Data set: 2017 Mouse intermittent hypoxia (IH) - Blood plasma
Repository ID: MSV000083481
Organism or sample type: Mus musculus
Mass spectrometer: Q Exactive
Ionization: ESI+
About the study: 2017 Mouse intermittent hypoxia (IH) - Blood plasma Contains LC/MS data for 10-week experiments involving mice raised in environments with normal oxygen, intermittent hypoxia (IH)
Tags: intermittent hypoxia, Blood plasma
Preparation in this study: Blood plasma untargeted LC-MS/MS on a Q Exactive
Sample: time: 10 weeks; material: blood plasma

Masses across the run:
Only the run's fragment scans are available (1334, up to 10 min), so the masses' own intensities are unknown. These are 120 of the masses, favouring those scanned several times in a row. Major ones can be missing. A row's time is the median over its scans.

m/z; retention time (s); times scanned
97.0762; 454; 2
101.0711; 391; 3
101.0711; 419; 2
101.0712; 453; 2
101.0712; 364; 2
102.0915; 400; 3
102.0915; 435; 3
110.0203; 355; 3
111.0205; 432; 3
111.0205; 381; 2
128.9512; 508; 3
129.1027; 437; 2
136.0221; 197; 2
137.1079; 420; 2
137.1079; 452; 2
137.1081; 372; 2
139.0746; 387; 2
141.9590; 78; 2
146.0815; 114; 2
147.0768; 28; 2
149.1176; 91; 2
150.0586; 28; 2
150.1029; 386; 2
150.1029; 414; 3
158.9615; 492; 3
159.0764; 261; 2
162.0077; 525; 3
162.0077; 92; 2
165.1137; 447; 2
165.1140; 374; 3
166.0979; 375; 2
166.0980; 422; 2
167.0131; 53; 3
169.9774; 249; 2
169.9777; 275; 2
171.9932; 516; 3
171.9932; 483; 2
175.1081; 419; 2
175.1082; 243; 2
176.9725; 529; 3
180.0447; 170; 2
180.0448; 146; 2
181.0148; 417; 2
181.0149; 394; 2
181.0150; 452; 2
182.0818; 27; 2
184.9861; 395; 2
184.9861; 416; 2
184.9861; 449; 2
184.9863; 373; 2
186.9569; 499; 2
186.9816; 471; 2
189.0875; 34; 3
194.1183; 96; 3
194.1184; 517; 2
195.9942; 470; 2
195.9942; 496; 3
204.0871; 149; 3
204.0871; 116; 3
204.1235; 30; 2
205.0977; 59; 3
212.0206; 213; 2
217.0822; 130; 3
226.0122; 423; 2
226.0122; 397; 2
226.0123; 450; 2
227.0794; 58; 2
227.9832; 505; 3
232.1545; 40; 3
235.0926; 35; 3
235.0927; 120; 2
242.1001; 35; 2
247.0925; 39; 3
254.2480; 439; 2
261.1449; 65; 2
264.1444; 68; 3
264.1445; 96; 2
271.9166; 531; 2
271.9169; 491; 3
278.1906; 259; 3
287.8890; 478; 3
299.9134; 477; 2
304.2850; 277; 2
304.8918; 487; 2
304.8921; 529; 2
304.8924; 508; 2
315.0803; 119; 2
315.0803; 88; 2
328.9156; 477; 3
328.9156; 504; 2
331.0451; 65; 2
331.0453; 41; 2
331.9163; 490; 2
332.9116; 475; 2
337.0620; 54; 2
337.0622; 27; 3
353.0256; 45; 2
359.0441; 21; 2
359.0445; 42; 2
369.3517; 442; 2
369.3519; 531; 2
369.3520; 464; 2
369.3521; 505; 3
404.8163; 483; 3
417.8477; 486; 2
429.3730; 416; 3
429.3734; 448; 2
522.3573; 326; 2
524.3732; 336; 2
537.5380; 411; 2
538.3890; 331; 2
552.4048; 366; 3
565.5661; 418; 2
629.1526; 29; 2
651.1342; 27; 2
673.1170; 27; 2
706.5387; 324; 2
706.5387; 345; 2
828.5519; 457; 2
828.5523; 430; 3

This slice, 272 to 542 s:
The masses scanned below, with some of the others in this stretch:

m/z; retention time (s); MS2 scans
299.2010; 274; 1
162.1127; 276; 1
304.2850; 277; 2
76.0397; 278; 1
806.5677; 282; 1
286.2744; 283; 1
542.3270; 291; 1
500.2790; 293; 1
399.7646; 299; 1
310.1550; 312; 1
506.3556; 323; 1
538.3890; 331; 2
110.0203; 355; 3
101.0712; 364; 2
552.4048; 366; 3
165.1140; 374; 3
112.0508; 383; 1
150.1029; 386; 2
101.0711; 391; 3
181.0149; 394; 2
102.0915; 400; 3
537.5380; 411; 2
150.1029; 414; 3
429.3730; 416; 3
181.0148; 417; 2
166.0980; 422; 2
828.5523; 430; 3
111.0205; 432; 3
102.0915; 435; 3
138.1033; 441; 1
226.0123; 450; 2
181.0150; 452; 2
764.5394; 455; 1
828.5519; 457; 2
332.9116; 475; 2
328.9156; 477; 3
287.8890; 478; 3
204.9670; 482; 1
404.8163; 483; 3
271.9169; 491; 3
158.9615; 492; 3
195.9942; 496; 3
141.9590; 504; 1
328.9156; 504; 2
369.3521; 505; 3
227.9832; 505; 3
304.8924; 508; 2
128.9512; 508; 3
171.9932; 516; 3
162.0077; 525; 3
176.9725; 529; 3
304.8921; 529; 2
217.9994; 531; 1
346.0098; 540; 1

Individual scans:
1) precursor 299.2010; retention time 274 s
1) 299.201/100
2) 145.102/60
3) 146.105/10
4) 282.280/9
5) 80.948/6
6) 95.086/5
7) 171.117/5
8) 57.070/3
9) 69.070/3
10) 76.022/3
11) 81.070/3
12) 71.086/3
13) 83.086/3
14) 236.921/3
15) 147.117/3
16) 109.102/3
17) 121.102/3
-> The ion is C20H27O2+. Estimated probability 0.95.
Assigned peaks: 57.070: C4H9+; 69.070: C5H9+; 71.086: C5H11+; 81.070: C6H9+; 83.086: C6H11+; 95.086: C7H11+; 109.102: C8H13+; 121.102: C9H13+; 145.102: C11H13+; 147.117: C11H15+; 171.117: C13H15+; 299.201: C20H27O2+ precursor

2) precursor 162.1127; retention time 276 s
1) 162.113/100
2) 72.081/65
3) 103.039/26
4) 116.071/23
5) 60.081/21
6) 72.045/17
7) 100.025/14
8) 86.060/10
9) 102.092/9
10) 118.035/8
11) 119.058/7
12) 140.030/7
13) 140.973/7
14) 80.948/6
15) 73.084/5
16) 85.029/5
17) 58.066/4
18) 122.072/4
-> Precursor loses C2H6O to 116.071, C3H9N to 103.039, C2H4O2 to 102.092. Low-mass fragments fit 116.071 C5H10NO2+, 103.039 C4H7O3+, 102.092 C5H12NO+, 86.060 C4H8NO+, 72.081 C4H10N+, 72.045 C3H6NO+, 60.081 C3H10N+, 58.066 C3H8N+. Candidate ion formulas, none certain: C7H16NO3+, score 0.49. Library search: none.

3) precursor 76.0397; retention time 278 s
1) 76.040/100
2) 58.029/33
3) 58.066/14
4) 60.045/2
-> [M+H]+ of C2H5NO2; best candidate, uncertain: Glycine, NCC(=O)O. Estimated probability 0.52. Likely class: Carboxylic acids and derivatives.
Structure candidates for C2H5NO2 [M+H]+, most likely first: Glycine, NCC(=O)O, p=0.52; none of these, p=0.48
Assigned peaks: 58.029: C2H4NO+ (H2O lost); 76.040: C2H6NO2+ precursor

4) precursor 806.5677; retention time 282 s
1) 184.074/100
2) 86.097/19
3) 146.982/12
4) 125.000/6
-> Lipid PC 38:6 (C46H80NO8P, [M+H]+); chains and positions are not fixed. Estimated probability 0.97.
Assigned peaks: 86.097: C5H12N+; 125.000: C2H6O4P+; 184.074: C5H15NO4P+

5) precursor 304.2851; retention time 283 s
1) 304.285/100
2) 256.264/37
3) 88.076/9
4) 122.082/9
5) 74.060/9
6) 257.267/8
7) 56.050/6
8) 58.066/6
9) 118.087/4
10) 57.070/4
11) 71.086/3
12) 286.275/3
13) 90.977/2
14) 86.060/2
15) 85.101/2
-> The ion is C17H38NO3+. Estimated probability 0.98.
Assigned peaks: 56.050: C3H6N+; 57.070: C4H9+; 58.066: C3H8N+; 71.086: C5H11+; 74.060: C3H8NO+; 85.101: C6H13+; 86.060: C4H8NO+; 88.076: C4H10NO+; 118.087: C5H12NO2+; 122.082: C4H12NO3+; 256.264: C16H34NO+ (CH4O2 lost); 286.275: C17H36NO2+ (H2O lost); 304.285: C17H38NO3+ precursor

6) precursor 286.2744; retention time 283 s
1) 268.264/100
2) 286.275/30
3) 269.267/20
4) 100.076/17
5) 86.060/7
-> Likely formula C17H35NO2 ([M+H]+, ion C17H36NO2+). Estimated probability 0.89.
Assigned peaks: 86.060: C4H8NO+; 100.076: C5H10NO+; 268.264: C17H34NO+ (H2O lost); 286.275: C17H36NO2+ precursor

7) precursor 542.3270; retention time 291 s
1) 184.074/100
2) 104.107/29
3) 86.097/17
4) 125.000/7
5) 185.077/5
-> Level 3: LPC 20:5 | C28H48NO7P | [M+H]+. The chain is known only by its carbons and double bonds.
Assigned peaks: 86.097: C5H12N+; 104.107: C5H14NO+; 125.000: C2H6O4P+; 184.074: C5H15NO4P+

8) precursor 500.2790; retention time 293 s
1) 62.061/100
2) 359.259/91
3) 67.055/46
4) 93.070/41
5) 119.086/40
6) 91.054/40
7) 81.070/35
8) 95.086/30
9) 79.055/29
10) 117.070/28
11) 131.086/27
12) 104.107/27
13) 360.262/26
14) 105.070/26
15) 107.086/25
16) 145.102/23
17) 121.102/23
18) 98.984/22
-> The ion is C25H43NO7P+. Estimated probability 1.00. Likely class: Glycerophospholipids.
Assigned peaks: 62.061: C2H8NO+; 67.055: C5H7+; 79.055: C6H7+; 81.070: C6H9+; 91.054: C7H7+; 93.070: C7H9+; 95.086: C7H11+; 98.984: H4O4P+; 104.107: C5H14NO+; 105.070: C8H9+; 107.086: C8H11+; 117.070: C9H9+; 119.086: C9H11+; 121.102: C9H13+; 131.086: C10H11+; 145.102: C11H13+; 359.259: C23H35O3+

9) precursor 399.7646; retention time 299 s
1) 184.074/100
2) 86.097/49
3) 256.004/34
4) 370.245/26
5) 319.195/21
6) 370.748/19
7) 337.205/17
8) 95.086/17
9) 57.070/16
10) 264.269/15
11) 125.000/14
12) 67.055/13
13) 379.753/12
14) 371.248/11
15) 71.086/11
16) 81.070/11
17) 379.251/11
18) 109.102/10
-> Low-mass fragments fit 109.102 C8H13+, 95.086 C7H11+, 86.097 C5H12N+, 81.070 C6H9+, 71.086 C5H11+, 67.055 C5H7+, 57.070 C4H9+. Formula: undetermined. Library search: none.

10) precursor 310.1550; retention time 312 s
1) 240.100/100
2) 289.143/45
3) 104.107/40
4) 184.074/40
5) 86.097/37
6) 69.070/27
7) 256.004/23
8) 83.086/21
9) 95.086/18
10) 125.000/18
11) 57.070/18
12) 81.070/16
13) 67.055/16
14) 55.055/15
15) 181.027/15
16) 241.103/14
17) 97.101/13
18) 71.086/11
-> Low-mass fragments fit 104.107 C5H14NO+, 97.101 C7H13+, 95.086 C7H11+, 86.097 C5H12N+, 83.086 C6H11+, 81.070 C6H9+, 71.086 C5H11+, 69.070 C5H9+, 67.055 C5H7+, 57.070 C4H9+, 55.055 C4H7+. Formula: undetermined. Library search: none.

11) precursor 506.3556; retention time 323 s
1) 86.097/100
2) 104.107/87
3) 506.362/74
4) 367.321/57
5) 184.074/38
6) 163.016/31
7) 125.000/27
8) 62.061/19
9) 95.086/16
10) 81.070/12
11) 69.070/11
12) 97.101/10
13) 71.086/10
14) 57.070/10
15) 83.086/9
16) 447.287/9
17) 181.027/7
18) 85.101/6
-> Low-mass fragments fit 104.107 C5H14NO+, 97.101 C7H13+, 95.086 C7H11+, 86.097 C5H12N+, 85.101 C6H13+, 83.086 C6H11+, 81.070 C6H9+, 71.086 C5H11+, 69.070 C5H9+, 62.061 C2H8NO+, 57.070 C4H9+. Formula: undetermined. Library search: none.

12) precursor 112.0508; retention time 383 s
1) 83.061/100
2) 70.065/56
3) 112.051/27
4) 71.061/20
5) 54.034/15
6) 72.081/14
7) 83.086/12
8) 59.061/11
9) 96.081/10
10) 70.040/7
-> Likely formula C4H5N3O ([M+H]+, ion C4H6N3O+).

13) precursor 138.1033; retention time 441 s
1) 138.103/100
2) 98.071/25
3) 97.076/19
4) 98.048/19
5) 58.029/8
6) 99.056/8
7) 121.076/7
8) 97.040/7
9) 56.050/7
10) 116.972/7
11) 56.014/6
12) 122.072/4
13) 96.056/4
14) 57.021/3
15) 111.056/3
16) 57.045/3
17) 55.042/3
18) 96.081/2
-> Best ion formula, uncertain: C7H12N3+. Another ion of the same compound would help confirm this. Estimated probability 0.58.
Assigned peaks: 56.050: C3H6N+ (C4H6N2 lost); 57.045: C2H5N2+ (C5H7N lost); 96.056: C4H6N3+ (C3H6 lost); 96.081: C6H10N+ (CH2N2 lost); 97.076: C5H9N2+ (C2H3N lost); 98.071: C4H8N3+ (C3H4 lost); 121.076: C7H9N2+ (NH3 lost); 122.072: C6H8N3+ (CH4 lost); 138.103: C7H12N3+ precursor

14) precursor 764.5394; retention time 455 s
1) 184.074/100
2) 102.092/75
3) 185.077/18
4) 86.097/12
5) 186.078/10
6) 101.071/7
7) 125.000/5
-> Low-mass fragments fit 102.092 C5H12NO+, 101.071 C4H9N2O+, 86.097 C5H12N+. Formula: undetermined. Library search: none.

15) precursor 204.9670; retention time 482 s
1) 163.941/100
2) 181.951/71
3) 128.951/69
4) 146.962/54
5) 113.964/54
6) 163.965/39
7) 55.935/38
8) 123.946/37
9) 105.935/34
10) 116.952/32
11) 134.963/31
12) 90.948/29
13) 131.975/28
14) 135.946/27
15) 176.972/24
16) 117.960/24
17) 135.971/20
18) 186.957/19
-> Likely inorganic or metal-containing ion. Estimated probability 0.80.

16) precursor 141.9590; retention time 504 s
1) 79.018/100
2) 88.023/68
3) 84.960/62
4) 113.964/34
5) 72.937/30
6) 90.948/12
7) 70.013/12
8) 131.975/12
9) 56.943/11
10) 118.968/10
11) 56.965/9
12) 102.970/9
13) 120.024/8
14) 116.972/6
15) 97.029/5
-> Likely inorganic or metal-containing ion. A better scan would help confirm this. Estimated probability 0.78.

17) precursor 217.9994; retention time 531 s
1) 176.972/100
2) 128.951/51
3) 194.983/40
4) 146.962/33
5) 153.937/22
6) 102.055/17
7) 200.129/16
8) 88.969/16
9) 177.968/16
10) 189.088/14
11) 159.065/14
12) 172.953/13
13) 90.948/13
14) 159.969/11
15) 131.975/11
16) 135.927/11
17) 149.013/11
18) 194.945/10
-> Likely inorganic or metal-containing ion. Estimated probability 0.80.

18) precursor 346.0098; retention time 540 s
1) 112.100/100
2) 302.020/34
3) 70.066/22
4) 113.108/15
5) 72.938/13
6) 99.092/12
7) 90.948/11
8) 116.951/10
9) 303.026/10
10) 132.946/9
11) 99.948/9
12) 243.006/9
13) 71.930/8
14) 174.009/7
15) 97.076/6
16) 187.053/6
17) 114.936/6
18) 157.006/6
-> Probably not a sample metabolite as such: iron adduct ion, FeC10H14N2O8+. Estimated probability 0.61.

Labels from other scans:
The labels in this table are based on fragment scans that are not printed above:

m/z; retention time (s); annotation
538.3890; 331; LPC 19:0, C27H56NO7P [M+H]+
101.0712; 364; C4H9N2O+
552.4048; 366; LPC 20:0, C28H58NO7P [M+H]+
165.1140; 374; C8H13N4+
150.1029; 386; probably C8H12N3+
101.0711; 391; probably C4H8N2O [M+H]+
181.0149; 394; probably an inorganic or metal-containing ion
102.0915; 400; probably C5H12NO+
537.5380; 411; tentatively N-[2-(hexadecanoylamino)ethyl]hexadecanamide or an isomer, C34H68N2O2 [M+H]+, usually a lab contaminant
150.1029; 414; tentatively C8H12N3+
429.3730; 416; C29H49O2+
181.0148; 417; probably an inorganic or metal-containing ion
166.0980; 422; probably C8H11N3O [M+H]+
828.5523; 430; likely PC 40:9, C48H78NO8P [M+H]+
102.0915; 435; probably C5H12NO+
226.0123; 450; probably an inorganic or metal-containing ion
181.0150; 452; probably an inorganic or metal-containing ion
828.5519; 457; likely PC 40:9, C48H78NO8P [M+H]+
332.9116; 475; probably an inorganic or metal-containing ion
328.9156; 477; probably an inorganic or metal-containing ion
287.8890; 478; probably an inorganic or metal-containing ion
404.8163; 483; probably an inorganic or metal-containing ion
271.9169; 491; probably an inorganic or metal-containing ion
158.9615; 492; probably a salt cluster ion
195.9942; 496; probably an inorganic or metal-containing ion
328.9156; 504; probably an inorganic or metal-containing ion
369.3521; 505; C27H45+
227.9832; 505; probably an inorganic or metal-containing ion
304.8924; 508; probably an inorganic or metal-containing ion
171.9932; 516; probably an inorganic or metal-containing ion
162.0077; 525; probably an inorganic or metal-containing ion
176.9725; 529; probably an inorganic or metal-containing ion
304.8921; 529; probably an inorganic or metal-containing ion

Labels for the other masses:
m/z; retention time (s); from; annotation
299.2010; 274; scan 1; C20H27O2+
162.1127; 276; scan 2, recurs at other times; no label (perhaps background, or a peak's tail)
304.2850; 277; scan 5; C17H38NO3+
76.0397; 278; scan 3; tentatively Glycine, C2H5NO2 [M+H]+
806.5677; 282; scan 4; PC 38:6, C46H80NO8P [M+H]+
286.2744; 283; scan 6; probably C17H35NO2 [M+H]+
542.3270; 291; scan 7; LPC 20:5, C28H48NO7P [M+H]+
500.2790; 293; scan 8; C25H43NO7P+
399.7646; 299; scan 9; no label
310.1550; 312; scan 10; no label
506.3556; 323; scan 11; no label
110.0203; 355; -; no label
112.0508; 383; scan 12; probably C4H5N3O [M+H]+
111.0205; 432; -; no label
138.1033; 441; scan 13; tentatively C7H12N3+
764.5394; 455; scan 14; no label
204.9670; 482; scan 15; probably an inorganic or metal-containing ion
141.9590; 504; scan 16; probably an inorganic or metal-containing ion
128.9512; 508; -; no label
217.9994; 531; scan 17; probably an inorganic or metal-containing ion
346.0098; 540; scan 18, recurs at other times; probably an iron adduct ion (perhaps background, or a peak's tail)